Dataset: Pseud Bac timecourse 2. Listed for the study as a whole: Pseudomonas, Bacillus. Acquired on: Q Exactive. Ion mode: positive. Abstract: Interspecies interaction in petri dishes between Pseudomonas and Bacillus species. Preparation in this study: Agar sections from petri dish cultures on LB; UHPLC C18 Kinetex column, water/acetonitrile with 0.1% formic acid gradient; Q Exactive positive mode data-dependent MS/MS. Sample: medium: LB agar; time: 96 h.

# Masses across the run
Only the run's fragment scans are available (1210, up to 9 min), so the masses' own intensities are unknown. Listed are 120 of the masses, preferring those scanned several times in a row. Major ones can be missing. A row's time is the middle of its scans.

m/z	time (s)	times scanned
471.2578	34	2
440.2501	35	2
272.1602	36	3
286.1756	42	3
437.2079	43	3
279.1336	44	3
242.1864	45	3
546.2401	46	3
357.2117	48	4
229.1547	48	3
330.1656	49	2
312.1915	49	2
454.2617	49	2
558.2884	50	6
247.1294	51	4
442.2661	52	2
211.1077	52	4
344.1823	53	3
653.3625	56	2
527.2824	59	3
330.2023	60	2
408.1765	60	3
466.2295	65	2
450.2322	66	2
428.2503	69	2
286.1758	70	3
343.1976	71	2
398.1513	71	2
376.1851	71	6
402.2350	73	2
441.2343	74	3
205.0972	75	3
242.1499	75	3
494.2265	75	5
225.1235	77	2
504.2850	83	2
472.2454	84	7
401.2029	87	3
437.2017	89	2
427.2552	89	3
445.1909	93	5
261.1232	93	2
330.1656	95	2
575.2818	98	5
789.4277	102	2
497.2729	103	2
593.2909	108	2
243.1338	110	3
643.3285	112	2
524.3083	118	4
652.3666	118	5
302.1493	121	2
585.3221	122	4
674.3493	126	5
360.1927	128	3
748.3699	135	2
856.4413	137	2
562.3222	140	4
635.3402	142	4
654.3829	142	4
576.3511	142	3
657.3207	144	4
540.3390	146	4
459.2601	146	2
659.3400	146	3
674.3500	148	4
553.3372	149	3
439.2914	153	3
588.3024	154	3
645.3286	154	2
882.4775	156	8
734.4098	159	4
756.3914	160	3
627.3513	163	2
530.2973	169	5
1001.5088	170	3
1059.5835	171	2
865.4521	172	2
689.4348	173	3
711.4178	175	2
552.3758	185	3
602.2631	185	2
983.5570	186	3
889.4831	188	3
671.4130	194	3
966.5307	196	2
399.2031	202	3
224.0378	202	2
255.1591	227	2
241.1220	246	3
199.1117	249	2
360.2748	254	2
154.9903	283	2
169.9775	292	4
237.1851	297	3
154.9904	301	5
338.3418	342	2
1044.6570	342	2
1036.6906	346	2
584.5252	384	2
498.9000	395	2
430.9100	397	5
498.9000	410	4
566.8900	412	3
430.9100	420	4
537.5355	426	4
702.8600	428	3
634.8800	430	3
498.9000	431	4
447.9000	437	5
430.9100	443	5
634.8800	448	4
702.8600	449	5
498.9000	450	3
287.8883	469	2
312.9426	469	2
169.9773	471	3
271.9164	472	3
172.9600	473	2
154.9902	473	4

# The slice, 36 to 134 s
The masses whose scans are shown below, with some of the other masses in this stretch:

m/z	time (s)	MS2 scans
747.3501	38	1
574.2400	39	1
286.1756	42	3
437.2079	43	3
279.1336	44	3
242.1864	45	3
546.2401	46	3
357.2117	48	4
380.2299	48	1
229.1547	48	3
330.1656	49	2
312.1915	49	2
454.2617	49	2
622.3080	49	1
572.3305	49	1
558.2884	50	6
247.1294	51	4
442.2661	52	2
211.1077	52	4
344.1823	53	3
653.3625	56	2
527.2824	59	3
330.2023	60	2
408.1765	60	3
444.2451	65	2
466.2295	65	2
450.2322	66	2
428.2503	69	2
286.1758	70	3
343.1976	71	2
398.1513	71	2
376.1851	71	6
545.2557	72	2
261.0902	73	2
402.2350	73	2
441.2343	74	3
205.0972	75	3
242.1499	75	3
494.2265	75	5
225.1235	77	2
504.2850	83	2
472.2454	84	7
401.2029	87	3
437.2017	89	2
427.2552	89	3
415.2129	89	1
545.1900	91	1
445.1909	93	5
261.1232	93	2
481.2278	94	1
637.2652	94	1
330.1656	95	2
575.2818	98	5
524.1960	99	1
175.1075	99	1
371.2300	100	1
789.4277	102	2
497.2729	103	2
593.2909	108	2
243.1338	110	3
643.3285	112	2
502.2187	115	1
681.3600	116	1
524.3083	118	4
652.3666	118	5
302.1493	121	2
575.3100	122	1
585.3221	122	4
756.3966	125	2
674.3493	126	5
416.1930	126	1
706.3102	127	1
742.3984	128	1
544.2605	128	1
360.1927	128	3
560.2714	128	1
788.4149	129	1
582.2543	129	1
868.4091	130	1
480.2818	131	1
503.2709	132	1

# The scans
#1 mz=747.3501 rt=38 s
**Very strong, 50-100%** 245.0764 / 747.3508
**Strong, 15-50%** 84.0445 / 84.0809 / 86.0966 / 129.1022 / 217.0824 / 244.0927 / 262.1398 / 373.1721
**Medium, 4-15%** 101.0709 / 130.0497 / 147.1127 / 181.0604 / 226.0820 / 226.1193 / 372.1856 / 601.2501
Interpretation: Small ions: 147.1127 C6H15N2O2+, 130.0497 C5H8NO3+, 129.1022 C6H13N2O+, 101.0709 C4H9N2O+, 86.0966 C5H12N+, 84.0809 C5H10N+, 84.0445 C4H6NO+. Commonly read as 86.0966 (leucine or isoleucine immonium), 84.0809 (lysine or pipecolate immonium), 84.0445 (glutamate or glutamine fragment), though other structures fit.

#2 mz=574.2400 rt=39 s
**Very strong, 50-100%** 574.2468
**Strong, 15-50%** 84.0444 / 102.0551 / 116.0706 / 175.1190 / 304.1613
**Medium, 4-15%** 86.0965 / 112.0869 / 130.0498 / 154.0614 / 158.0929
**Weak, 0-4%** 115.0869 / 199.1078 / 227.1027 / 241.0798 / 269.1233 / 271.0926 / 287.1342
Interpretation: Small ions: 130.0498 C5H8NO3+, 116.0706 C5H10NO2+, 115.0869 C5H11N2O+, 112.0869 C5H10N3+, 102.0551 C4H8NO2+, 86.0965 C5H12N+, 84.0444 C4H6NO+. Commonly read as 84.0444 (glutamate or glutamine fragment), though other structures fit.

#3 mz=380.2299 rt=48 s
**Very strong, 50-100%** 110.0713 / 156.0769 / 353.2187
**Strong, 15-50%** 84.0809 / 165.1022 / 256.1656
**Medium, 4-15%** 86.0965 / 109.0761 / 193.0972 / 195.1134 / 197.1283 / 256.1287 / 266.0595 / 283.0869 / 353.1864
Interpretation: Mass differences fit HCN to 353.2187. Small ions: 165.1022 C9H13N2O+, 156.0769 C6H10N3O2+, 110.0713 C5H8N3+, 109.0761 C6H9N2+, 86.0965 C5H12N+, 84.0809 C5H10N+. Commonly read as 110.0713 (histidine immonium), 84.0809 (lysine or pipecolate immonium), though other structures fit. Tentative formulas, best first: C18H30N5O4+ 0.12.

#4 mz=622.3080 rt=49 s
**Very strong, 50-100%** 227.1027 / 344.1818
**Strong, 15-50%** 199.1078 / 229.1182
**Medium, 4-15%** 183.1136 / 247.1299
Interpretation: No confident match or formula.

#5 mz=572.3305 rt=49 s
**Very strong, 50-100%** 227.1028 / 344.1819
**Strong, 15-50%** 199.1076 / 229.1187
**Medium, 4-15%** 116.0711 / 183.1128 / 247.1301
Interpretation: Not annotated.

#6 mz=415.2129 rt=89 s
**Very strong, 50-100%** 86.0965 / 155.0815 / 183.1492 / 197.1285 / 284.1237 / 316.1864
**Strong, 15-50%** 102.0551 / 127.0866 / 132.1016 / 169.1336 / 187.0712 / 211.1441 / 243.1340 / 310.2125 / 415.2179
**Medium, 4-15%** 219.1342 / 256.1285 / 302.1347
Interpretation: Small ions: 169.1336 C9H17N2O+, 155.0815 C7H11N2O2+, 127.0866 C6H11N2O+, 102.0551 C4H8NO2+, 86.0965 C5H12N+. Commonly read as 86.0965 (leucine or isoleucine immonium), though other structures fit.

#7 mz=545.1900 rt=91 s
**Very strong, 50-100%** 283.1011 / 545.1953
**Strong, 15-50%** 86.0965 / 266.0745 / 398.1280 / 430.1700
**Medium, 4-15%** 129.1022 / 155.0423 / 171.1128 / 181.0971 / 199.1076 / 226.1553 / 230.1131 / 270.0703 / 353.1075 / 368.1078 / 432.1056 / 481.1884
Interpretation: Small ions: 171.1128 C8H15N2O2+, 129.1022 C6H13N2O+, 86.0965 C5H12N+. Commonly read as 86.0965 (leucine or isoleucine immonium), though other structures fit.

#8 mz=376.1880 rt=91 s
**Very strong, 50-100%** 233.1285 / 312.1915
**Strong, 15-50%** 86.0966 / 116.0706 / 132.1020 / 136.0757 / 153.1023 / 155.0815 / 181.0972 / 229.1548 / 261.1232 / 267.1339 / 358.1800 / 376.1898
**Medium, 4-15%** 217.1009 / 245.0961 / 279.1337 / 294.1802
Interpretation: Tentatively Pro-Tyr-Pro, O=C(NC(Cc1ccc(O)cc1)C(=O)N1CCCC1C(=O)O)C1CCCN1 or a related isomer (C19H25N3O5, [M+H]+). This scan alone may not settle the call.
Assigned peaks:
  376.1898 C19H26N3O5+ (precursor)
  294.1802 C15H24N3O3+
  279.1337 C14H19N2O4+
  267.1339 C13H19N2O4+
  261.1232 C14H17N2O3+
  245.0961 C18H13O+
  233.1285 C13H17N2O2+
  229.1548 C11H21N2O3+
  217.1009 C17H13+
  181.0972 C9H13N2O2+
  155.0815 C7H11N2O2+
  153.1023 C8H13N2O+
  136.0757 C8H10NO+
  132.1020 C6H14NO2+
  116.0706 C5H10NO2+
  86.0966 C5H12N+

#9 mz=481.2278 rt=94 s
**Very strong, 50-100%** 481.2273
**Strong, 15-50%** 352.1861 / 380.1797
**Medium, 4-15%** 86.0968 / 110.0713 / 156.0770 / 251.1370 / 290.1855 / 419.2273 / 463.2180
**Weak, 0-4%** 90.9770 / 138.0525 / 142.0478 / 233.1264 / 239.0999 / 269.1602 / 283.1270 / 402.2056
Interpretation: Ion formula probably C20H34N4NaO8+. This ion alone may not settle the call.
Assigned peaks:
  481.2273 C20H34N4NaO8+ (precursor)
  463.2180 C20H32N4NaO7+
  419.2273 C19H32N4NaO5+
  380.1797 C16H27N3NaO6+
  352.1861 C17H26N3O5+
  283.1270 C11H20N2NaO5+
  251.1370 C11H20N2NaO3+
  239.0999 C9H16N2NaO4+
  233.1264 C11H18N2NaO2+
  156.0770 C6H10N3O2+
  142.0478 C4H9NNaO3+
  138.0525 C5H9NNaO2+
  110.0713 C5H8N3+
  86.0968 C5H12N+

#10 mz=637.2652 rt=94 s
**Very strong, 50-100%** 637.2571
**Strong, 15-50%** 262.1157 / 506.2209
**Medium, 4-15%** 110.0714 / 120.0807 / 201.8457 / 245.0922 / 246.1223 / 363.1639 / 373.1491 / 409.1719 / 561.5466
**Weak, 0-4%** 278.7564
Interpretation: Small ions: 120.0807 C8H10N+, 110.0714 C5H8N3+. Commonly read as 120.0807 (phenylalanine immonium), 110.0714 (histidine immonium), though other structures fit.

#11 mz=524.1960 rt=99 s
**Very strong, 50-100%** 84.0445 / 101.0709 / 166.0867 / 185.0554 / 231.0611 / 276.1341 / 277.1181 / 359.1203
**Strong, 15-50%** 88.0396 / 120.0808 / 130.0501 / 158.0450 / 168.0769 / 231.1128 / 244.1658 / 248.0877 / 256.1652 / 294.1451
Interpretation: Small ions: 168.0769 C7H10N3O2+, 166.0867 C9H12NO2+, 158.0450 C6H8NO4+, 130.0501 C5H8NO3+, 120.0808 C8H10N+, 101.0709 C4H9N2O+, 88.0396 C3H6NO2+, 84.0445 C4H6NO+. Commonly read as 120.0808 (phenylalanine immonium), 84.0445 (glutamate or glutamine fragment), though other structures fit.

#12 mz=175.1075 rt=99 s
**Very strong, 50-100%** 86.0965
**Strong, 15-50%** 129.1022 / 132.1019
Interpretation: Tentatively 2-(carbamoylamino)-3-methylpentanoic acid, CCC(C)C(NC(N)=O)C(=O)O or a related isomer (C7H14N2O3, [M+H]+). Class: Carboxylic acids and derivatives.
Assigned peaks:
  132.1019 C6H14NO2+
  129.1022 C6H13N2O+
  86.0965 C5H12N+
Structure candidates for C7H14N2O3 [M+H]+, most likely first:
  2-(carbamoylamino)-3-methylpentanoic acid, CCC(C)C(NC(N)=O)C(=O)O 0.40
  CC(C)CC(NC(N)=O)C(=O)O 0.04
  something else 0.56

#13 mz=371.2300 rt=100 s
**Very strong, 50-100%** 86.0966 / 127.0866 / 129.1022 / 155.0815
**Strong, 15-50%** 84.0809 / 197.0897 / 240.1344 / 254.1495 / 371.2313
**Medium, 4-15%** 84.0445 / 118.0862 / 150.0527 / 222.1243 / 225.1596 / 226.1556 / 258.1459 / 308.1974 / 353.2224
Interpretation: The ion is C17H31N4O5+. This scan alone may not settle the call.
Assigned peaks:
  371.2313 C17H31N4O5+ (precursor)
  308.1974 C16H26N3O3+
  254.1495 C12H20N3O3+
  240.1344 C11H18N3O3+
  226.1556 C11H20N3O2+
  225.1596 C12H21N2O2+
  222.1243 C11H16N3O2+
  155.0815 C7H11N2O2+
  129.1022 C6H13N2O+
  127.0866 C6H11N2O+
  118.0862 C5H12NO2+
  86.0966 C5H12N+
  84.0809 C5H10N+
  84.0445 C4H6NO+
Structure candidates, most likely first:
  Glu-Lys-Leu, CC(C)CC(NC(=O)C(CCCCN)NC(=O)C(N)CCC(=O)O)C(=O)O as [M+H-H2O]+ 0.04
  CC(C)CC(NC(=O)C(CCCCN)NC(=O)C1CCC(=O)N1)C(=O)O as [M+H]+ (in silico) 0.03
  Glu-Lys-Ile, CCC(C)C(NC(=O)C(CCCCN)NC(=O)C(N)CCC(=O)O)C(=O)O as [M+H-H2O]+ 0.03
  something else 0.90

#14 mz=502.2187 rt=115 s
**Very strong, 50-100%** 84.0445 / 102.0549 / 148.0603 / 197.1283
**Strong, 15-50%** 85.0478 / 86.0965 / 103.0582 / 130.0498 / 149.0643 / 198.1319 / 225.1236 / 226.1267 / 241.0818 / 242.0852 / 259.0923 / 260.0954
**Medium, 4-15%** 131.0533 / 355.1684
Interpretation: Ion formula probably C25H32N3O8+.
Assigned peaks:
  355.1684 C23H21N3O+•
  260.0954 C17H12N2O+•
  259.0923 C10H15N2O6+
  241.0818 C10H13N2O5+
  225.1236 C11H17N2O3+
  197.1283 C10H17N2O2+
  148.0603 C5H10NO4+
  130.0498 C5H8NO3+
  102.0549 C4H8NO2+
  86.0965 C5H12N+
  84.0445 C4H6NO+

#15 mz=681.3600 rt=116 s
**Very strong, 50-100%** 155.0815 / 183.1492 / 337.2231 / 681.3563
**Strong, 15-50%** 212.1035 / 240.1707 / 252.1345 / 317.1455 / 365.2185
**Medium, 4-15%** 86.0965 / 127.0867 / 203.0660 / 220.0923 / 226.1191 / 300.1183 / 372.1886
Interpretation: Small ions: 155.0815 C7H11N2O2+, 127.0867 C6H11N2O+, 86.0965 C5H12N+.

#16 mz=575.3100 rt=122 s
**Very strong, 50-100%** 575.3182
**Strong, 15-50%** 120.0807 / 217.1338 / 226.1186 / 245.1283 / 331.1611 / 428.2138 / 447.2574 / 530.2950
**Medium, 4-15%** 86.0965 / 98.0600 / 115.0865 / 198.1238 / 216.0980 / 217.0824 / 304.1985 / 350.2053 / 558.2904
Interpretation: Small ions: 120.0807 C8H10N+, 115.0865 C5H11N2O+, 98.0600 C5H8NO+, 86.0965 C5H12N+. Commonly read as 120.0807 (phenylalanine immonium), though other structures fit.

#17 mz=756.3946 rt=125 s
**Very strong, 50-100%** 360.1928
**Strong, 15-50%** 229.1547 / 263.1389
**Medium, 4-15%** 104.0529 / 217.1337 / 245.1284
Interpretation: Ion formula probably C37H54N7O10+. This scan alone may not settle the call.
Assigned peaks:
  263.1389 C14H19N2O3+
  245.1284 C14H17N2O2+
  229.1547 C11H21N2O3+
  217.1337 C13H17N2O+

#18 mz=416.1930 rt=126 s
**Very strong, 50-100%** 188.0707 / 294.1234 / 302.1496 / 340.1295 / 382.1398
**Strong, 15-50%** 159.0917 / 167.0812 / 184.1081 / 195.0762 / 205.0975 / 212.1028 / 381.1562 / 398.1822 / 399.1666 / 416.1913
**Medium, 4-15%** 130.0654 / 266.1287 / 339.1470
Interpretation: [M+H]+ of C20H25N5O5; probably NC(=O)CC(N)C(=O)N1CCCC1C(=O)NC(Cc1c[nH]c2ccccc12)C(=O)O or a near isomer. Class: Carboxylic acids and derivatives.
Assigned peaks:
  416.1913 C20H26N5O5+ (precursor)
  399.1666 C20H23N4O5+
  398.1822 C20H24N5O4+
  381.1562 C20H21N4O4+
  340.1295 C18H18N3O4+
  302.1496 C16H20N3O3+
  294.1234 C17H16N3O2+
  266.1287 C16H16N3O+
  212.1028 C9H14N3O3+
  205.0975 C11H13N2O2+
  195.0762 C9H11N2O3+
  188.0707 C11H10NO2+
  184.1081 C8H14N3O2+
  167.0812 C8H11N2O2+
  159.0917 C10H11N2+
  130.0654 C9H8N+

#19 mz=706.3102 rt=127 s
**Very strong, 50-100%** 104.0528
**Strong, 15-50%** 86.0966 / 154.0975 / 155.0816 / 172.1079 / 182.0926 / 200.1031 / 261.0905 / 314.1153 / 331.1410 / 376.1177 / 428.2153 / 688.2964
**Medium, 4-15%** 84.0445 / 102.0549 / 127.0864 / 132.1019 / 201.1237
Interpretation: Ion C28H48N7O12S+, likely [M+H]+ of C28H47N7O12S; structure open.
Assigned peaks:
  688.2964 C28H46N7O11S+
  314.1153 C17H12N7+
  201.1237 C9H17N2O3+
  200.1031 C8H14N3O3+
  182.0926 C8H12N3O2+
  172.1079 C7H14N3O2+
  155.0816 C7H11N2O2+
  154.0975 C7H12N3O+
  132.1019 C6H14NO2+
  127.0864 C6H11N2O+
  104.0528 C4H10NS+
  102.0549 C4H8NO2+
  86.0966 C5H12N+
  84.0445 C4H6NO+

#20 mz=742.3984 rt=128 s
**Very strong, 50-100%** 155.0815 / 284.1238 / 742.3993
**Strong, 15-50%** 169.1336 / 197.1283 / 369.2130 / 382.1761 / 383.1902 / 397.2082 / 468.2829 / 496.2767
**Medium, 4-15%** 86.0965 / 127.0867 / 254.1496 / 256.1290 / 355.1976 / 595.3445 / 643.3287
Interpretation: Tentatively CCC(C)C(NC(=O)C(CCC(=O)O)NC(=O)CNC(=O)C1CCCN1C(=O)C(N)C(C)C)C(=O)NC(C(=O)NC(CCC(=O)O)C(=O)O)C(C)C or a related isomer (C33H55N7O12, [M+H]+).
Assigned peaks:
  742.3993 C33H56N7O12+ (precursor)
  643.3287 C28H47N6O11+
  284.1238 C12H18N3O5+
  256.1290 C11H18N3O4+
  254.1496 C12H20N3O3+
  197.1283 C10H17N2O2+
  169.1336 C9H17N2O+
  155.0815 C7H11N2O2+
  127.0867 C6H11N2O+
  86.0965 C5H12N+

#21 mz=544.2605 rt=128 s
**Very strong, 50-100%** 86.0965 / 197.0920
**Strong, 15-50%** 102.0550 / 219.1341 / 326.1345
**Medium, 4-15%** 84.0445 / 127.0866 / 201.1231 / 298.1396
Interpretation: Ion C23H38N5O10+, likely [M+H]+ of C23H37N5O10; structure open.
Assigned peaks:
  326.1345 C14H20N3O6+
  298.1396 C13H20N3O5+
  219.1341 C9H19N2O4+
  201.1231 C9H17N2O3+
  197.0920 C9H13N2O3+
  127.0866 C6H11N2O+
  102.0550 C4H8NO2+
  86.0965 C5H12N+
  84.0445 C4H6NO+

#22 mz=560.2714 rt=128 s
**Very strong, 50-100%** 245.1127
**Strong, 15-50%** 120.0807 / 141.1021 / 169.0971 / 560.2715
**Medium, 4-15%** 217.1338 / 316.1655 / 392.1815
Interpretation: [M+H]+ of C27H37N5O8; probably CC(N)C(=O)N1CCCC1C(=O)NC(Cc1ccccc1)C(=O)N1CCCC1C(=O)NC(CCC(=O)O)C(=O)O or a near isomer. Class: Polypeptides.
Assigned peaks:
  560.2715 C27H38N5O8+ (precursor)
  392.1815 C19H26N3O6+
  316.1655 C17H22N3O3+
  245.1127 C10H17N2O5+
  217.1338 C13H17N2O+
  169.0971 C8H13N2O2+
  141.1021 C7H13N2O+
  120.0807 C8H10N+

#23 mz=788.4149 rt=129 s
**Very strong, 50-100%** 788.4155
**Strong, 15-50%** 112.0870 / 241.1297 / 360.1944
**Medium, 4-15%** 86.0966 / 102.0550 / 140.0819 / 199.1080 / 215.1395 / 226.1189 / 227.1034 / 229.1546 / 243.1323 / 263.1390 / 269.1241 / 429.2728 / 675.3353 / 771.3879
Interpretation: Ion formula probably C33H58N9O13+.
Assigned peaks:
  788.4155 C33H58N9O13+ (precursor)
  771.3879 C33H55N8O13+
  675.3353 C32H47N6O10+
  429.2728 C21H33N8O2+
  263.1390 C14H19N2O3+
  241.1297 C10H17N4O3+
  229.1546 C11H21N2O3+
  226.1189 C10H16N3O3+
  215.1395 C10H19N2O3+
  199.1080 C9H15N2O3+
  140.0819 C6H10N3O+
  112.0870 C5H10N3+
  102.0550 C4H8NO2+
  86.0966 C5H12N+

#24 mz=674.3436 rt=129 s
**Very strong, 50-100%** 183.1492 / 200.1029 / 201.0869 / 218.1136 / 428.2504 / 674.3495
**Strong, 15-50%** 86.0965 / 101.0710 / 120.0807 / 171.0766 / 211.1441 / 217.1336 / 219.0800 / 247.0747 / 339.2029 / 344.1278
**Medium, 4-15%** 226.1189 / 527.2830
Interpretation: Small ions: 171.0766 C7H11N2O3+, 120.0807 C8H10N+, 101.0710 C4H9N2O+, 86.0965 C5H12N+. Commonly read as 120.0807 (phenylalanine immonium), 86.0965 (leucine or isoleucine immonium), though other structures fit.

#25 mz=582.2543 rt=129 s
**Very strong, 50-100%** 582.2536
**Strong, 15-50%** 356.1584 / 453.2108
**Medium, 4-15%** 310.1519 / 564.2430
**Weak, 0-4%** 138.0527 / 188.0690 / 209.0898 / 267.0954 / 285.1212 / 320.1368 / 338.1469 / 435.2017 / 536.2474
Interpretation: Appears at about the same time as scan 22, and the two masses fit one molecule, C27H37N5O8, as [M+H]+ there and [M+Na]+ here. [M+Na]+ of C27H37N5O8; probably CC(N)C(=O)N1CCCC1C(=O)NC(Cc1ccccc1)C(=O)N1CCCC1C(=O)NC(CCC(=O)O)C(=O)O or a near isomer.
Assigned peaks:
  582.2536 C27H37N5NaO8+ (precursor)
  564.2430 C27H35N5NaO7+
  536.2474 C26H35N5NaO6+
  453.2108 C22H30N4NaO5+
  356.1584 C17H23N3NaO4+
  320.1368 C17H19N3NaO2+
  285.1212 C14H18N2NaO3+
  267.0954 C10H16N2NaO5+
  209.0898 C8H14N2NaO3+
  188.0690 C9H11NNaO2+
  138.0527 C5H9NNaO2+

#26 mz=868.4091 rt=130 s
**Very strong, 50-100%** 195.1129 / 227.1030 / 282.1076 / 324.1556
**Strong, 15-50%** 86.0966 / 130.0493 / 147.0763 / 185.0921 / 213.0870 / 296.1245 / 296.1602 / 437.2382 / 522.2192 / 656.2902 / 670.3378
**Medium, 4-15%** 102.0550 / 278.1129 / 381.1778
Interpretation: Ion C37H58N9O15+, likely [M+H]+ of C37H57N9O15; structure open.
Assigned peaks:
  296.1602 C14H22N3O4+
  282.1076 C12H16N3O5+
  278.1129 C13H16N3O4+
  227.1030 C10H15N2O4+
  213.0870 C9H13N2O4+
  195.1129 C10H15N2O2+
  185.0921 C8H13N2O3+
  147.0763 C5H11N2O3+
  130.0493 C5H8NO3+
  102.0550 C4H8NO2+
  86.0966 C5H12N+

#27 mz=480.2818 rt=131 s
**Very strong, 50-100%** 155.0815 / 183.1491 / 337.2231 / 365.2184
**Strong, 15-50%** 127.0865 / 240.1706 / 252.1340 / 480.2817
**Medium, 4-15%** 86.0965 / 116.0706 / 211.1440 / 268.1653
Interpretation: Tentatively CCC(C)C(NC(=O)C1CCCN1C(=O)CNC(=O)C1CCCN1)C(=O)N1CCCC1C(=O)O or a related isomer (C23H37N5O6, [M+H]+). Class: Polypeptides.
Assigned peaks:
  480.2817 C23H38N5O6+ (precursor)
  365.2184 C18H29N4O4+
  337.2231 C17H29N4O3+
  268.1653 C13H22N3O3+
  252.1340 C12H18N3O3+
  240.1706 C12H22N3O2+
  211.1440 C11H19N2O2+
  183.1491 C10H19N2O+
  155.0815 C7H11N2O2+
  127.0865 C6H11N2O+
  116.0706 C5H10NO2+
  86.0965 C5H12N+

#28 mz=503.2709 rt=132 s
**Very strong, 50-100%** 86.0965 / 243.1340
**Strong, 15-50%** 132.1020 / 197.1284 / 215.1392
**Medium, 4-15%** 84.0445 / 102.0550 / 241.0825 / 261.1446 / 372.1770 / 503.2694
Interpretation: Tentatively CC(C)CC(N)C(=O)NC(CCC(=O)O)C(=O)NC(CCC(=O)O)C(=O)NC(CC(C)C)C(=O)O or a related isomer (C22H38N4O9, [M+H]+). Class: Polypeptides.
Assigned peaks:
  503.2694 C22H39N4O9+ (precursor)
  372.1770 C16H26N3O7+
  261.1446 C11H21N2O5+
  243.1340 C11H19N2O4+
  241.0825 C10H13N2O5+
  215.1392 C10H19N2O3+
  197.1284 C10H17N2O2+
  132.1020 C6H14NO2+
  102.0550 C4H8NO2+
  86.0965 C5H12N+
  84.0445 C4H6NO+
Structure candidates for C22H38N4O9 [M+H]+, most likely first:
  CC(C)CC(N)C(=O)NC(CCC(=O)O)C(=O)NC(CCC(=O)O)C(=O)NC(CC(C)C)C(=O)O 0.34
  something else 0.66

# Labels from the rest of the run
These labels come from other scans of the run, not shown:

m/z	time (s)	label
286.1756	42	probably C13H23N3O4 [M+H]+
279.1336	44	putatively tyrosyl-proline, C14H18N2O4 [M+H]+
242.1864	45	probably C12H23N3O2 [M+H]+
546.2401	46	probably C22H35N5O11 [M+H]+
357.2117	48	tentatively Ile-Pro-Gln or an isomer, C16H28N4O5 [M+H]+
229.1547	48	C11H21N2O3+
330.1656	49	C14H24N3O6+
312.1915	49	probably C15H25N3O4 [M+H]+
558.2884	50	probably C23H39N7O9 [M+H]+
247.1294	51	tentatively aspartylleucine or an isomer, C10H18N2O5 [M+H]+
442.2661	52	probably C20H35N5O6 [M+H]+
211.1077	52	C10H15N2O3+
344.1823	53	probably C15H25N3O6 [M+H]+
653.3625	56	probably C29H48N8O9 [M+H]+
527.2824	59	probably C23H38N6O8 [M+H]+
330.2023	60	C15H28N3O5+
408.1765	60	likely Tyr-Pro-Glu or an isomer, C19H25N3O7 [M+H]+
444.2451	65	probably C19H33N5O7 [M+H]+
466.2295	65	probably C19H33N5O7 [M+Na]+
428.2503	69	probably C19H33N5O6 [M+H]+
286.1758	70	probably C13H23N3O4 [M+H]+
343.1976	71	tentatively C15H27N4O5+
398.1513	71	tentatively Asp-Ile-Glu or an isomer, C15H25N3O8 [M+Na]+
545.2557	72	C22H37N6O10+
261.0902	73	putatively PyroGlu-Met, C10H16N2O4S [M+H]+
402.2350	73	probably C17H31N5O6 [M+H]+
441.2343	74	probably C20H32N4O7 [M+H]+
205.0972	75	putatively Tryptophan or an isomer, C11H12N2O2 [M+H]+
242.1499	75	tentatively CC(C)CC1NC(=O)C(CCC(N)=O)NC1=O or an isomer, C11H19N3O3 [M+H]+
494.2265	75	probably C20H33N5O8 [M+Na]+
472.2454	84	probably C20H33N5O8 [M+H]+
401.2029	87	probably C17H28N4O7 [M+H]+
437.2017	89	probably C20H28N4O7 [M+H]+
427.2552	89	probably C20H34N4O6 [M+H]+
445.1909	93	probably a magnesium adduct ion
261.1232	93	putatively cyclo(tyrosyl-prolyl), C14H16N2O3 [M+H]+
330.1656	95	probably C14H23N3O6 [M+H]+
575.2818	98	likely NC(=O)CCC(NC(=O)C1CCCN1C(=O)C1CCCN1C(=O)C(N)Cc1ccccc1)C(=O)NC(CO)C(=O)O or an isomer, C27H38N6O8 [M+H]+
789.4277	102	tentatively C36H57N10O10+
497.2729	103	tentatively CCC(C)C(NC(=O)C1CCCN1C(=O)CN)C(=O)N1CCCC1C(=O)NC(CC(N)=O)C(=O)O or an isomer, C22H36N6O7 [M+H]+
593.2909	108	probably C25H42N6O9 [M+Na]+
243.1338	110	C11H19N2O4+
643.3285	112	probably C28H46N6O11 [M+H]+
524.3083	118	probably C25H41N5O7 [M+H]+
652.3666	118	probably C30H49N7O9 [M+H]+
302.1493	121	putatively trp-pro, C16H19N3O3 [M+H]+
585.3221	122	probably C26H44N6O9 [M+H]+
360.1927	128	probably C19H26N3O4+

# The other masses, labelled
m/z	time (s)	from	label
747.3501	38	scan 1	unassigned
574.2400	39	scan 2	unassigned
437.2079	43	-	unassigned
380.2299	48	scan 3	unassigned
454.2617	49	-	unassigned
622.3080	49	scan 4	unassigned
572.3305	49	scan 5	unassigned
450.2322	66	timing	probably [M+Na]+ of the molecule that gives 428.2503 (C19H33N5O6)
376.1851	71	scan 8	tentatively Pro-Tyr-Pro or an isomer, C19H25N3O5 [M+H]+
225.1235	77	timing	probably [M+H-NH3]+ of the molecule that gives 242.1499 (tentatively CC(C)CC1NC(=O)C(CCC(N)=O)NC1=O or an isomer)
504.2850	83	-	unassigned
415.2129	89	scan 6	unassigned
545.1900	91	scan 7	unassigned
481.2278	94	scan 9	tentatively C20H34N4NaO8+
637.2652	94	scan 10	unassigned
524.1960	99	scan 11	unassigned
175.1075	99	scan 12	tentatively 2-(carbamoylamino)-3-methylpentanoic acid or an isomer, C7H14N2O3 [M+H]+
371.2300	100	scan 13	probably C17H31N4O5+
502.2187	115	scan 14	tentatively C25H32N3O8+
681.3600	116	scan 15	unassigned
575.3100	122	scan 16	unassigned
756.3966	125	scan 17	tentatively C37H54N7O10+
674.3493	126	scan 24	unassigned
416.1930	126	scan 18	likely NC(=O)CC(N)C(=O)N1CCCC1C(=O)NC(Cc1c[nH]c2ccccc12)C(=O)O or an isomer, C20H25N5O5 [M+H]+
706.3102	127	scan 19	probably C28H47N7O12S [M+H]+
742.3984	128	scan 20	tentatively CCC(C)C(NC(=O)C(CCC(=O)O)NC(=O)CNC(=O)C1CCCN1C(=O)C(N)C(C)C)C(=O)NC(C(=O)NC(CCC(=O)O)C(=O)O)C(C)C or an isomer, C33H55N7O12 [M+H]+
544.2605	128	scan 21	probably C23H37N5O10 [M+H]+
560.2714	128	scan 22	likely CC(N)C(=O)N1CCCC1C(=O)NC(Cc1ccccc1)C(=O)N1CCCC1C(=O)NC(CCC(=O)O)C(=O)O or an isomer, C27H37N5O8 [M+H]+
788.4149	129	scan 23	tentatively C33H58N9O13+
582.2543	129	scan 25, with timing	probably [M+Na]+ of the molecule that gives 560.2714 (C27H37N5O8)
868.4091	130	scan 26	probably C37H57N9O15 [M+H]+
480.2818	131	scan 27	tentatively CCC(C)C(NC(=O)C1CCCN1C(=O)CNC(=O)C1CCCN1)C(=O)N1CCCC1C(=O)O or an isomer, C23H37N5O6 [M+H]+
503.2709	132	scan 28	tentatively CC(C)CC(N)C(=O)NC(CCC(=O)O)C(=O)NC(CCC(=O)O)C(=O)NC(CC(C)C)C(=O)O or an isomer, C22H38N4O9 [M+H]+

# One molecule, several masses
- At 69 s, 2 masses probably come from one molecule, C19H33N5O6: 428.2503 [M+H]+ and 450.2322 [M+Na]+.
- At 75 s, 2 masses probably come from one molecule, tentatively CC(C)CC1NC(=O)C(CCC(N)=O)NC1=O or an isomer (C11H19N3O3): 242.1499 [M+H]+ and 225.1235 [M+H-NH3]+.
- At 128 s, 2 masses probably come from one molecule, likely CC(N)C(=O)N1CCCC1C(=O)NC(Cc1ccccc1)C(=O)N1CCCC1C(=O)NC(CCC(=O)O)C(=O)O or an isomer (C27H37N5O8): 560.2714 [M+H]+ and 582.2543 [M+Na]+.